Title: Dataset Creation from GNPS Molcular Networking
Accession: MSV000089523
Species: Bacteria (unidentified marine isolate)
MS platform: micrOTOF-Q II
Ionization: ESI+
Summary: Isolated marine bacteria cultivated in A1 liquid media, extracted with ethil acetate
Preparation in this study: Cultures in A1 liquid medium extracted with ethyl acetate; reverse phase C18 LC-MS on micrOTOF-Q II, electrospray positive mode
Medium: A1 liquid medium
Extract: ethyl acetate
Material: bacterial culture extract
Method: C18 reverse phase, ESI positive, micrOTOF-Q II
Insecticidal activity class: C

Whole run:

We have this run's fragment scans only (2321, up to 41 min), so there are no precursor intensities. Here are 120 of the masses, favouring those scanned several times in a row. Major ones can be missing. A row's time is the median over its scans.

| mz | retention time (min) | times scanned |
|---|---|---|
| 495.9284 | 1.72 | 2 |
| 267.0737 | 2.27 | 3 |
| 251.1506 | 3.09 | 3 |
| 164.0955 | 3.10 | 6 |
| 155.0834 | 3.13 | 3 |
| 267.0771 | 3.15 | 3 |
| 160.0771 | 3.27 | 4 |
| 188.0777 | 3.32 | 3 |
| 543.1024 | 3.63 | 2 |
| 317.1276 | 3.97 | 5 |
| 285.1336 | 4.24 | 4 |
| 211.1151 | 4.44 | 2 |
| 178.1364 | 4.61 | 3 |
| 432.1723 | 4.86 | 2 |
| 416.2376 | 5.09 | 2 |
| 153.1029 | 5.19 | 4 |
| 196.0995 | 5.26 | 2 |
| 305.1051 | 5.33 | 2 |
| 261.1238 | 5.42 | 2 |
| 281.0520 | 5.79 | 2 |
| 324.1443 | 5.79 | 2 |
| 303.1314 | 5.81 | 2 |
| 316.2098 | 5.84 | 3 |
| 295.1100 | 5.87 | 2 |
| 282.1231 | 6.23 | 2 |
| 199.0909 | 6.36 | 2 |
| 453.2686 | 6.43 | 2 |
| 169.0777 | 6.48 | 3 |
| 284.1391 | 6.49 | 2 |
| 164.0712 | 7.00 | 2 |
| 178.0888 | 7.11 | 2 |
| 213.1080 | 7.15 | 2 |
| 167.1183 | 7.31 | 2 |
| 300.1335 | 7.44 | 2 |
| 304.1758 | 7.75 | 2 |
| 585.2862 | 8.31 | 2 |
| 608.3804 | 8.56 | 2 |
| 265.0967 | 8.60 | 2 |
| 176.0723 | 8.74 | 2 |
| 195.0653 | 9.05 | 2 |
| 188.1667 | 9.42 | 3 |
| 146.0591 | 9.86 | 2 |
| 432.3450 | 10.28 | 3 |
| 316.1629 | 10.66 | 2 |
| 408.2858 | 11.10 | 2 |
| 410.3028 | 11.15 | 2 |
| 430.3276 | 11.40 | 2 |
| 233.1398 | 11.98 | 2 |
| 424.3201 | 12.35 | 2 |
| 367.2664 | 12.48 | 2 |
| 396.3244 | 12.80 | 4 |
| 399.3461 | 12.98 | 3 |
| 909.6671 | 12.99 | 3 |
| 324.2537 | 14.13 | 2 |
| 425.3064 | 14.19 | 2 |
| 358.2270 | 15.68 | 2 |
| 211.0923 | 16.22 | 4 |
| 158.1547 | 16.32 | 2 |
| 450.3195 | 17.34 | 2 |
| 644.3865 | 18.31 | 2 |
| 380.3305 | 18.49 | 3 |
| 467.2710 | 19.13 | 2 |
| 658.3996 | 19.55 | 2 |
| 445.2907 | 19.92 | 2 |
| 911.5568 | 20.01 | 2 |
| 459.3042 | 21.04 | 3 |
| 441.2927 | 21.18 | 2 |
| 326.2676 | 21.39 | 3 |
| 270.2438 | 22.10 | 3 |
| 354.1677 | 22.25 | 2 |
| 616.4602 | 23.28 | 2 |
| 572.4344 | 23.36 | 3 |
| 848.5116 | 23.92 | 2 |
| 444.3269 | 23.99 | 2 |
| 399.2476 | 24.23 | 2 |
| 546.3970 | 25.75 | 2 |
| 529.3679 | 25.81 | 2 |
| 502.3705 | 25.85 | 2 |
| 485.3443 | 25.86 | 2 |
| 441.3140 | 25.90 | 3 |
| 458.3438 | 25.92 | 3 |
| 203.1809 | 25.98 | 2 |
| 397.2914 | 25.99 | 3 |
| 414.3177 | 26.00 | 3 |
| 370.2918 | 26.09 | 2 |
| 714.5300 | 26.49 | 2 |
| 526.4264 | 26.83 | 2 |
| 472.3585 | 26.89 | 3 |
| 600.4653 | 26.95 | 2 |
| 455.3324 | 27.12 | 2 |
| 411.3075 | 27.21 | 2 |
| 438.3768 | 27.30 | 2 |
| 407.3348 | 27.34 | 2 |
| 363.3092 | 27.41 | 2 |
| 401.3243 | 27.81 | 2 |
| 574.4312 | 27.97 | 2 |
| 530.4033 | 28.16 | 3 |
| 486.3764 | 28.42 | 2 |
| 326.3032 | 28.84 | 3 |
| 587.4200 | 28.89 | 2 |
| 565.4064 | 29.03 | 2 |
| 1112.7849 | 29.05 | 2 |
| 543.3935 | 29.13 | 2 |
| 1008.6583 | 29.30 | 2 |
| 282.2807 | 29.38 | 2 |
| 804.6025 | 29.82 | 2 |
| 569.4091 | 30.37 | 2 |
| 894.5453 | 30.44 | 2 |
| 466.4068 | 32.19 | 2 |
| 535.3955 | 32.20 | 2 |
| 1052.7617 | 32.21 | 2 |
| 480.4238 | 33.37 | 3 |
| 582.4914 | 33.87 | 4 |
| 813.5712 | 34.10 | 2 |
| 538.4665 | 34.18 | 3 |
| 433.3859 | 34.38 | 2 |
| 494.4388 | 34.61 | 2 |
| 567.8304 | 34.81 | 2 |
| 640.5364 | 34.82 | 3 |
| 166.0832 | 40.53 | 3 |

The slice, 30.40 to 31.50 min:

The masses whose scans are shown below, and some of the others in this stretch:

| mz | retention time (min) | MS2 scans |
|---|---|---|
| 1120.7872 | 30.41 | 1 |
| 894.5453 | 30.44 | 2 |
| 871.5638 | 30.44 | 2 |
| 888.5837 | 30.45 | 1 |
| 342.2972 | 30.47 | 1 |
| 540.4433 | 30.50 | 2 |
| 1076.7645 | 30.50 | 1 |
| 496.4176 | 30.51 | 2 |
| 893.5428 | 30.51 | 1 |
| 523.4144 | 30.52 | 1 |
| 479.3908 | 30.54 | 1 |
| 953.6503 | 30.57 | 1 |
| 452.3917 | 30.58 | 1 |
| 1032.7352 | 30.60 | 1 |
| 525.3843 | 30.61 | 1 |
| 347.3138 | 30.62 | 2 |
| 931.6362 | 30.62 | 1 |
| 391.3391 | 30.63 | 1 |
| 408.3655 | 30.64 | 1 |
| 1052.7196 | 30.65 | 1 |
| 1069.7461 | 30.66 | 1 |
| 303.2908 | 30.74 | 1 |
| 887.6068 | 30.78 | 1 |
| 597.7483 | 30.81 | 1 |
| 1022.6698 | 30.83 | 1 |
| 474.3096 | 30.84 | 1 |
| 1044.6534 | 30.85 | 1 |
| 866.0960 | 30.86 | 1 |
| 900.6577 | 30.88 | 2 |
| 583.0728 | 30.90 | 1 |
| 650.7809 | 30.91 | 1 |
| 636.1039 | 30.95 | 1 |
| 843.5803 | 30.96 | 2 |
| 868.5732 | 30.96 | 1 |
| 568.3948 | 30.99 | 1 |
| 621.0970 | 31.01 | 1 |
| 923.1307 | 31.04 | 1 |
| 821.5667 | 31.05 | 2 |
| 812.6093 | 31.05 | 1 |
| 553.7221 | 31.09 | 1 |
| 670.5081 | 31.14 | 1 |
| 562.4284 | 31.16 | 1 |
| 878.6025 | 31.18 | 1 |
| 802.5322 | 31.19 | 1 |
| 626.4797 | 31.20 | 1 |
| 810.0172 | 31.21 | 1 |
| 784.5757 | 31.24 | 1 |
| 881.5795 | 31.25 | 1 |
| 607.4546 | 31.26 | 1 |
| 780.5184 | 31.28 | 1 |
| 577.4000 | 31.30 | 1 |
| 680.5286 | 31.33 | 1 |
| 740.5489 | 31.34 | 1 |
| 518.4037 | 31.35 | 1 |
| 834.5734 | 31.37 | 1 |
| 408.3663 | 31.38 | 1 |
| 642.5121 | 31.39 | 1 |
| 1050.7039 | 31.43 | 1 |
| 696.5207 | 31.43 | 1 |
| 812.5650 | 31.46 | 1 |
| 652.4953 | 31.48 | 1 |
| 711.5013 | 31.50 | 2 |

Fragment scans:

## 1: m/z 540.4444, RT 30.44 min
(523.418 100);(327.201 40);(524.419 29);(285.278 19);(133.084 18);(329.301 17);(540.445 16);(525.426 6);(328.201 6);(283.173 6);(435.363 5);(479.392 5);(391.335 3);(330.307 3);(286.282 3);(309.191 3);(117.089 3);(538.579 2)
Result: Tentatively CCCCCCCCCCCCCCOCCOCCOCCOCCOCCOCCOCCO or a related isomer (C28H58O8, [M+NH4]+). (p = 0.66). Class: Organooxygen compounds.
Fragment ions:
283.173: C12H27O7+
285.278: C18H37O2+
327.201: C14H31O8+
435.363: C24H51O6+ (C4H11NO2 lost)
479.392: C26H55O7+ (C2H7NO lost)
523.418: C28H59O8+ (NH3 lost)
540.445: C28H62NO8+ (precursor)

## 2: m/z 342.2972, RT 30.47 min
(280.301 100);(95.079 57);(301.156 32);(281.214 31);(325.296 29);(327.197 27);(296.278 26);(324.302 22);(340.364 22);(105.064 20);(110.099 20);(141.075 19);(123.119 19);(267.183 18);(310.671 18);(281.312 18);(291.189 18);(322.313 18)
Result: Fragments with one fitting formula: 105.064 C3H9N2O2+. No formula scored well. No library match.

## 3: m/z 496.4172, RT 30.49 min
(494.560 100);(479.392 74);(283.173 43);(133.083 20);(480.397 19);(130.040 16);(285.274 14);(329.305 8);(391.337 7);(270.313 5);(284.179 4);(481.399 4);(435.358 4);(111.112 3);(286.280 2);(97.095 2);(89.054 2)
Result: Likely formula C26H54O7 ([M+NH4]+, ion C26H58NO7+).

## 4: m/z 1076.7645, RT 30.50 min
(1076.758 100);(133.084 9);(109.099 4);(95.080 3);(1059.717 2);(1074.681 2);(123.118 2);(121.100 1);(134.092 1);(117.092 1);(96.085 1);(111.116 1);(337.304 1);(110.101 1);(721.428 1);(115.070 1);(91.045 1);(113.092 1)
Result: Fragments with one fitting formula: 111.116 C8H15+. No formula scored well. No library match.

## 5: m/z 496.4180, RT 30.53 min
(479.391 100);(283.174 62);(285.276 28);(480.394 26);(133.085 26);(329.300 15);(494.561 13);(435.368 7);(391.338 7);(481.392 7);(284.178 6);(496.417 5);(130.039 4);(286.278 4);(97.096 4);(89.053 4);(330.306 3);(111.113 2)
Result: Tentatively 3,6,9,12,15,18-Hexaoxadotriacontan-1-ol, CCCCCCCCCCCCCCOCCOCCOCCOCCOCCOCCO or a related isomer (C26H54O7, [M+NH4]+). (p = 0.64). Class: Organooxygen compounds.
Fragment ions:
283.174: C12H27O7+
391.338: C22H47O5+ (C4H11NO2 lost)
435.368: C24H51O6+ (C2H7NO lost)
479.391: C26H55O7+ (NH3 lost)
496.417: C26H58NO7+ (precursor)

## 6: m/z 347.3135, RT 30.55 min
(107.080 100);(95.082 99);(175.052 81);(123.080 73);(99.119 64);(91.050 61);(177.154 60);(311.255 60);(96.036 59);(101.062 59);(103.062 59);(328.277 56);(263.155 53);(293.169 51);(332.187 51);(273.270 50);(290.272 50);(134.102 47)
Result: Tentative composition C20H43O4+. A better scan would help confirm this.

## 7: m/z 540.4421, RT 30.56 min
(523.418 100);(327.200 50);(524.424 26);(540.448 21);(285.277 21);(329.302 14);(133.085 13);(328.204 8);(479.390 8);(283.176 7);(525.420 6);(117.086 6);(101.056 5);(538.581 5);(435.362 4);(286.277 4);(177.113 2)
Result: Tentatively CCCCCCCCCCCCCCOCCOCCOCCOCCOCCOCCOCCO or a related isomer (C28H58O8, [M+NH4]+). (p = 0.65).
Fragment ions:
285.277: C18H37O2+
327.200: C14H31O8+
435.362: C24H51O6+ (C4H11NO2 lost)
479.390: C26H55O7+ (C2H7NO lost)
523.418: C28H59O8+ (NH3 lost)
540.448: C28H62NO8+ (precursor)

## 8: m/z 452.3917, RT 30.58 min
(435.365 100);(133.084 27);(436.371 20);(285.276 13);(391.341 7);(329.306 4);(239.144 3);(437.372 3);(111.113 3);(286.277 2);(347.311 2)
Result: Tentatively CCCCCCCCCCCCCCOCCOCCOCCOCCOCCO or a related isomer (C24H50O6, [M+NH4]+). (p = 0.64). Class: Organooxygen compounds.
Fragment ions:
391.341: C22H47O5+ (C2H7NO lost)
435.365: C24H51O6+ (NH3 lost)

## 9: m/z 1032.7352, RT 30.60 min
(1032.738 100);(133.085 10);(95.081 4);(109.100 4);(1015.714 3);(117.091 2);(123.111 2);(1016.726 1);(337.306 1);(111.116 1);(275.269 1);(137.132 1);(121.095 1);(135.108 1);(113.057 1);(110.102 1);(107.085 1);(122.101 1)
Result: Fragments with one fitting formula: 121.095 C4H13N2O2+, 111.116 C8H15+. No formula scored well. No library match.

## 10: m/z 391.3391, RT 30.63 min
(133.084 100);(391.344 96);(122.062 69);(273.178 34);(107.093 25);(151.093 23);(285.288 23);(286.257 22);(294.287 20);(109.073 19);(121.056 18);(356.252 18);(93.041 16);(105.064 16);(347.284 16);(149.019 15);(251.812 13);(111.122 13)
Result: Tentative composition C22H47O5+. Another ion of the same compound would help confirm this. Some main peaks are unassigned, so the spectrum may be mixed.

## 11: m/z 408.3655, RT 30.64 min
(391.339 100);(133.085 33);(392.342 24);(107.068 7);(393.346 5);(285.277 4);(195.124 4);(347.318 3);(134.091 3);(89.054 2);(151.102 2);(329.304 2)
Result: Tentatively 2-[2-[2-(2-tetradecoxyethoxy)ethoxy]ethoxy]ethanol, CCCCCCCCCCCCCCOCCOCCOCCOCCO or a related isomer (C22H46O5, [M+NH4]+). (p = 0.61). Class: Organooxygen compounds.
Fragment ions:
107.068: C4H11O3+
391.339: C22H47O5+ (NH3 lost)

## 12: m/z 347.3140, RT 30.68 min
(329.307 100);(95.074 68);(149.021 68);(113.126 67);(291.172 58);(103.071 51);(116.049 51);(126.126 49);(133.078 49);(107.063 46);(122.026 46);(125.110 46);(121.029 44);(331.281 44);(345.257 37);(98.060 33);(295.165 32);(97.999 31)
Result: Tentative composition C20H43O4+. A better scan would help confirm this. Some main peaks are unassigned, so the spectrum may be mixed.

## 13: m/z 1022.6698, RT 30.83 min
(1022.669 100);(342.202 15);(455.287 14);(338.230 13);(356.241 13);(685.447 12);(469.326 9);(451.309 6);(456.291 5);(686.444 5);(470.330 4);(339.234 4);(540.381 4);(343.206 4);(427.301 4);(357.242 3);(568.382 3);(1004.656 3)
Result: Tentatively Surfactin B, CC(C)CCCCCCCCC1CC(=O)NC(CCC(=O)O)C(=O)NC(CC(C)C)C(=O)NC(CC(C)C)C(=O)NC(C(C)C)C(=O)NC(CC(=O)O)C(=O)NC(CC(C)C)C(=O)NC(CC(C)C)C(=O)O1 or a related isomer (C52H91N7O13, [M+H]+). (p = 0.60). Class: Peptidomimetics.
Fragment ions:
1004.656: C52H90N7O12+ (H2O lost)
1022.669: C52H92N7O13+ (precursor)

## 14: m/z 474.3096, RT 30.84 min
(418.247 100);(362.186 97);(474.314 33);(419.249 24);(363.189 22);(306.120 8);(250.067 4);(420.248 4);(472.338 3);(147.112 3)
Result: Tentative composition C28H45NO3P+. (p = 0.53).
Ranked candidates for C28H44NO3P [M+H]+:
CC(C)(C)c1ccc(OP(N)(=O)Oc2ccc(C(C)(C)C)cc2C(C)(C)C)c(C(C)(C)C)c1 (in silico): 0.13
other: 0.87
Fragment ions:
362.186: C20H29NO3P+ (C8H16 lost)
418.247: C24H37NO3P+ (C4H8 lost)
474.314: C28H45NO3P+ (precursor)

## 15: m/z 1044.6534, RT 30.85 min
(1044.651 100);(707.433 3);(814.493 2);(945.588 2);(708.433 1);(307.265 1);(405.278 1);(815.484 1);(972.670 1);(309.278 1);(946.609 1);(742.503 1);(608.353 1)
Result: Comes out with scan 13, and together they fit one molecule, C52H91N7O13, as [M+H]+ there and [M+Na]+ here. That would make the ion C52H91N7NaO13+.
Ranked candidates for C52H91N7O13 [M+Na]+:
COC(=O)CC1NC(=O)C(C(C)C)NC(=O)C(CC(C)C)NC(=O)C(CC(C)C)NC(=O)C(CCC(=O)O)NC(=O)CC(CCCCCCCCC(C)C)OC(=O)C(C(C)C)NC(=O)C(CC(C)C)NC1=O: 0.10
CC(C)CCCCCCCCCC1CC(=O)NC(CCC(=O)O)C(=O)NC(CC(C)C)C(=O)NC(CC(C)C)C(=O)NC(C(C)C)C(=O)NC(CC(=O)O)C(=O)NC(CC(C)C)C(=O)NC(C(C)C)C(=O)O1: 0.08
COC(=O)CCC1NC(=O)CC(CCCCCCCC(C)C)OC(=O)C(C(C)C)NC(=O)C(CC(C)C)NC(=O)C(CC(=O)OC)NC(=O)C(C(C)C)NC(=O)C(CC(C)C)NC(=O)C(CC(C)C)NC1=O: 0.04
CCC(C)C1NC(=O)C(CC(C)C)NC(=O)C(CC(=O)O)NC(=O)C(C(C)C)NC(=O)C(CC(C)C)NC(=O)C(CC(C)C)NC(=O)C(CCC(=O)O)NC(=O)CC(CCCCCCCCC(C)C)OC1=O: 0.03
other: 0.75
Fragment ions:
307.265: C14H35N4O3+
1044.651: C52H91N7NaO13+ (precursor)

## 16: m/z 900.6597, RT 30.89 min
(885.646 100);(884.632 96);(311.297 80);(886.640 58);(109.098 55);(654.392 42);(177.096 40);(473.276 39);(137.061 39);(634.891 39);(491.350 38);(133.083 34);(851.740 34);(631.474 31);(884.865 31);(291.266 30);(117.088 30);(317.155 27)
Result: No formula scored well. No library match.

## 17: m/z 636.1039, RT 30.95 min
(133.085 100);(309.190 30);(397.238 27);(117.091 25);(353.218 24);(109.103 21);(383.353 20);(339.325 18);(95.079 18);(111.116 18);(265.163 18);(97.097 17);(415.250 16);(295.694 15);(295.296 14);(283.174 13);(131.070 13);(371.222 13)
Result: Fragments with one fitting formula: 111.116 C8H15+, 109.103 C8H13+. No formula scored well. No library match.

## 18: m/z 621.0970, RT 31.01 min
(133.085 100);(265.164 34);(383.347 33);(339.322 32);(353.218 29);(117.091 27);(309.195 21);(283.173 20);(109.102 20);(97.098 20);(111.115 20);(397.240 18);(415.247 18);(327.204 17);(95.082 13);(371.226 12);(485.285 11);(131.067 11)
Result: Fragments with one fitting formula: 111.115 C8H15+, 109.102 C8H13+. No formula scored well. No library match.

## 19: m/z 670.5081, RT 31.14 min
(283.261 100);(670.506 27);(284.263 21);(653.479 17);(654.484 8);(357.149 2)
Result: Tentatively CCCCCCCCCCCCCCCC(=O)OCCOCCOCCOCCOCCOCCOCCOCCOCCO or a related isomer (C34H68O11, [M+NH4]+). (p = 0.70). Class: Fatty Acyls.
Fragment ions:
283.261: C18H35O2+
653.479: C34H69O11+ (NH3 lost)
670.506: C34H72NO11+ (precursor)

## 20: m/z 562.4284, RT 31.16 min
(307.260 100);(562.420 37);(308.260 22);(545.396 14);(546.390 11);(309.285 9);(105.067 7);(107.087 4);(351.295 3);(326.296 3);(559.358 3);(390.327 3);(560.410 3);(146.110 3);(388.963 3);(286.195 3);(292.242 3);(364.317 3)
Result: Tentative composition C30H60NO8+. A better scan would help confirm this. (p = 0.79).
Fragment ions:
307.260: C20H35O2+
308.260: C19H34NO2+
545.396: C30H57O8+ (NH3 lost)

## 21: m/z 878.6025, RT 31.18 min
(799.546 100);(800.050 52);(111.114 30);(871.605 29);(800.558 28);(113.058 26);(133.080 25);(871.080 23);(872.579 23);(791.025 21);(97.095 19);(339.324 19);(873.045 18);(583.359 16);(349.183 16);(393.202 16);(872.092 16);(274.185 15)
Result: Mass differences fit C6H6 to 800.558. No formula scored well. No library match.

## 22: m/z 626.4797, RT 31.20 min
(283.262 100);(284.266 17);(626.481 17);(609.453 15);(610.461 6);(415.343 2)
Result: Likely CCCCCCCCCCCCCCCC(=O)OCCOCCOCCOCCOCCOCCOCCOCCO or a close isomer (C32H64O10, [M+NH4]+). (p = 0.73).
Fragment ions:
283.262: C18H35O2+
609.453: C32H65O10+ (NH3 lost)
626.481: C32H68NO10+ (precursor)

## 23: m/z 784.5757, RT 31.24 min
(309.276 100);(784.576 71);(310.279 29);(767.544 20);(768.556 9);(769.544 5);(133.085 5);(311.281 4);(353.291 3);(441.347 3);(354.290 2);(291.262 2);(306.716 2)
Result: Likely formula C40H78O13 ([M+NH4]+, ion C40H82NO13+). (p = 0.79).
Ranked candidates for C40H78O13 [M+NH4]+:
CCCCCCCCC=CCCCCCCCC(=O)OCCOCCOCCOCCOCCOCCOCCOCCOCCOCCOCCO (in silico): 0.20
other: 0.80
Fragment ions:
133.085: C6H13O3+
309.276: C20H37O2+
767.544: C40H79O13+ (NH3 lost)
784.576: C40H82NO13+ (precursor)

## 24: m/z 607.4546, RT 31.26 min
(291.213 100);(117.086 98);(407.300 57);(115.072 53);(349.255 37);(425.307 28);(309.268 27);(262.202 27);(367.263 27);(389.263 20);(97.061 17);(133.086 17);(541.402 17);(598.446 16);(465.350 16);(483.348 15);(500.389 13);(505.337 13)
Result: Reads as siloxane background ion. A better scan would help confirm this. (p = 0.91)

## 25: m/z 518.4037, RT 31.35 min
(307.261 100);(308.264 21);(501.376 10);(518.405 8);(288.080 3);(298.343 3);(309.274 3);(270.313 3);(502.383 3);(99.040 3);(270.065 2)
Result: Likely formula C28H52O7 ([M+NH4]+, ion C28H56NO7+). Some main peaks are unassigned, so the spectrum may be mixed.

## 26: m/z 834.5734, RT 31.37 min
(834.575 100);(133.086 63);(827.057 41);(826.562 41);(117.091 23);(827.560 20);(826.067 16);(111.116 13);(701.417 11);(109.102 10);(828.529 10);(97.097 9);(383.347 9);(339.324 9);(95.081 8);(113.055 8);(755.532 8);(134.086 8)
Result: Fragments with one fitting formula: 111.116 C8H15+, 109.102 C8H13+. No formula scored well. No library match.

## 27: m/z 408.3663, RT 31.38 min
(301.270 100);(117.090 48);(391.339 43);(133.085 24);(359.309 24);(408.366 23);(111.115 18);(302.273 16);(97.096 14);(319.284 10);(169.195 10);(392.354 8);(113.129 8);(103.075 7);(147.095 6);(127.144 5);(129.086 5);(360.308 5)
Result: Likely formula C22H46O5 ([M+NH4]+, ion C22H50NO5+).

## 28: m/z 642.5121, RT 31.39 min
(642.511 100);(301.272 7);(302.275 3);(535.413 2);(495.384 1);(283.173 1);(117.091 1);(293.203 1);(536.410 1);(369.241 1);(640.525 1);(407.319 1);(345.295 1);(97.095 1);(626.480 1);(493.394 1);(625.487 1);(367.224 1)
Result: Mass differences fit NH3 to 625.487. No formula scored well. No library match.

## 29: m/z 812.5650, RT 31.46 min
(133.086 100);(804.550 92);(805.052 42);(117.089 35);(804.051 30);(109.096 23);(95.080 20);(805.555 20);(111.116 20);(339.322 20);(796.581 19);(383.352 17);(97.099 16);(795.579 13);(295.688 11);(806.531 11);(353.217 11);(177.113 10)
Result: Fragments with one fitting formula: 111.116 C8H15+, 97.099 C7H13+. No formula scored well. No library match.

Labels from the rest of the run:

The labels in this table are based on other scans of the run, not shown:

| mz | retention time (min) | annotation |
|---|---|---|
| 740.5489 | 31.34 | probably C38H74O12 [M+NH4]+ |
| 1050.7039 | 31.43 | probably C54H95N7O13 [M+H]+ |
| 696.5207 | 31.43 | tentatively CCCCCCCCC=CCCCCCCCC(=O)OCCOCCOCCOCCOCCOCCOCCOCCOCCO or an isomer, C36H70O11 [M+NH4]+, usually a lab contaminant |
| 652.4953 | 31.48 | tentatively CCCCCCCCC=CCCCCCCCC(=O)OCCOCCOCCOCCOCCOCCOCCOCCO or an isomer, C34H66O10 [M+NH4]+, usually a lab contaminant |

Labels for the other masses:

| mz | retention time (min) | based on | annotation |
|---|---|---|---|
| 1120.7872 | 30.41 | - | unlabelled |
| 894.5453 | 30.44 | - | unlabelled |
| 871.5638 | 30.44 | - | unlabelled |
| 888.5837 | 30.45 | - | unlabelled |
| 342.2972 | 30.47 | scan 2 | unlabelled |
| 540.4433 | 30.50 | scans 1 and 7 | tentatively CCCCCCCCCCCCCCOCCOCCOCCOCCOCCOCCOCCO or an isomer, C28H58O8 [M+NH4]+, usually a lab contaminant |
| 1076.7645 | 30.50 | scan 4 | unlabelled |
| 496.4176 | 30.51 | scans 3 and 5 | tentatively 3,6,9,12,15,18-Hexaoxadotriacontan-1-ol or an isomer, C26H54O7 [M+NH4]+, usually a lab contaminant |
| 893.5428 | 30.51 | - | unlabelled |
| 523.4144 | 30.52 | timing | probably [M+H]+ of the molecule that gives 540.4433 (tentatively CCCCCCCCCCCCCCOCCOCCOCCOCCOCCOCCOCCO or an isomer), usually a lab contaminant |
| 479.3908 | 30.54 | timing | probably [M+H]+ of the molecule that gives 496.4176 (tentatively 3,6,9,12,15,18-Hexaoxadotriacontan-1-ol or an isomer), usually a lab contaminant |
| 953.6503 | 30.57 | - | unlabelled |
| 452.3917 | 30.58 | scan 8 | tentatively CCCCCCCCCCCCCCOCCOCCOCCOCCOCCO or an isomer, C24H50O6 [M+NH4]+, usually a lab contaminant |
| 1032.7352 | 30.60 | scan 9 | unlabelled |
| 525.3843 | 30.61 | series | likely an ethoxylated polymer, in a series 44.026 Da apart in neutral mass |
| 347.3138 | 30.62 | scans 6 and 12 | tentatively C20H43O4+ |
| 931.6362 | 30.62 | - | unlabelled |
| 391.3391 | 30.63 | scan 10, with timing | probably [M+H]+ of the molecule that gives 408.3655 (C22H46O5), usually a lab contaminant |
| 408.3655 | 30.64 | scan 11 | tentatively 2-[2-[2-(2-tetradecoxyethoxy)ethoxy]ethoxy]ethanol or an isomer, C22H46O5 [M+NH4]+, usually a lab contaminant |
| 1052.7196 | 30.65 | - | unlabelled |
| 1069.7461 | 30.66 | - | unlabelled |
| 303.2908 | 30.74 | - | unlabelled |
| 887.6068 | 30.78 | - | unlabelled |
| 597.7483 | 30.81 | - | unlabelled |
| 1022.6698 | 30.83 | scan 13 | tentatively Surfactin B or an isomer, C52H91N7O13 [M+H]+ |
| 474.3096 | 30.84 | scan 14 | tentatively C28H45NO3P+ |
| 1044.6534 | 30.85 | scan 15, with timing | probably [M+Na]+ of the molecule that gives 1022.6698 (tentatively Surfactin B or an isomer) |
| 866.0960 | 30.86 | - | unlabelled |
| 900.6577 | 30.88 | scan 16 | unlabelled |
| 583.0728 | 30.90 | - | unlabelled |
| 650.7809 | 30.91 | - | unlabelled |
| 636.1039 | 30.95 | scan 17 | unlabelled |
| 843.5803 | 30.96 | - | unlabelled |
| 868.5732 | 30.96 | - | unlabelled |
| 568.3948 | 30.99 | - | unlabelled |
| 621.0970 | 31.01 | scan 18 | unlabelled |
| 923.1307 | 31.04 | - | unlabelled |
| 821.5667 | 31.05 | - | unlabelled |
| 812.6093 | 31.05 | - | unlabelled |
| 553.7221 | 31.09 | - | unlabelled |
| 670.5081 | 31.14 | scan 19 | tentatively CCCCCCCCCCCCCCCC(=O)OCCOCCOCCOCCOCCOCCOCCOCCOCCO or an isomer, C34H68O11 [M+NH4]+, usually a lab contaminant |
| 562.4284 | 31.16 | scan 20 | tentatively C30H60NO8+ |
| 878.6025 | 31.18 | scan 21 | unlabelled |
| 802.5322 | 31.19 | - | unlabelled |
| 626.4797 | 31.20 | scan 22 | likely CCCCCCCCCCCCCCCC(=O)OCCOCCOCCOCCOCCOCCOCCOCCO or an isomer, C32H64O10 [M+NH4]+, usually a lab contaminant |
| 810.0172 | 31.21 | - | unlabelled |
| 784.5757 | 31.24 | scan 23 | probably C40H78O13 [M+NH4]+ |
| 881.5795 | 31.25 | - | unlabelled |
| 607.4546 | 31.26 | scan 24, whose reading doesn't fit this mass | unlabelled |
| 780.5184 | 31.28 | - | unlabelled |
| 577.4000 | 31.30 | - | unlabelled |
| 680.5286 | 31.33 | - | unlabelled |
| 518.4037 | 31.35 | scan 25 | probably C28H52O7 [M+NH4]+ (the spectrum may be mixed) |
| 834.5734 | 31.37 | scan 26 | unlabelled |
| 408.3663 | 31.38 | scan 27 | probably C22H46O5 [M+NH4]+, in a PEG-type series, so probably a contaminant |
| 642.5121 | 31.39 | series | likely an ethoxylated polymer, in a series 44.026 Da apart in neutral mass |
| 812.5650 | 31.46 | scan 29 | unlabelled |
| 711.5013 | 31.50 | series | likely an ethoxylated polymer, in a series 44.026 Da apart in neutral mass |

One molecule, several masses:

- At 30.50 min, 2 masses probably come from one molecule, tentatively CCCCCCCCCCCCCCOCCOCCOCCOCCOCCOCCOCCO or an isomer (C28H58O8), usually a lab contaminant: 540.4433 [M+NH4]+ and 523.4144 [M+H]+.
- At 30.51 min, 2 masses probably come from one molecule, tentatively 3,6,9,12,15,18-Hexaoxadotriacontan-1-ol or an isomer (C26H54O7), usually a lab contaminant: 496.4176 [M+NH4]+ and 479.3908 [M+H]+.
- At 30.64 min, 2 masses probably come from one molecule, tentatively 2-[2-[2-(2-tetradecoxyethoxy)ethoxy]ethoxy]ethanol or an isomer (C22H46O5), usually a lab contaminant: 408.3655 [M+NH4]+ and 391.3391 [M+H]+.
- At 30.83 min, 2 masses probably come from one molecule, tentatively Surfactin B or an isomer (C52H91N7O13): 1022.6698 [M+H]+ and 1044.6534 [M+Na]+.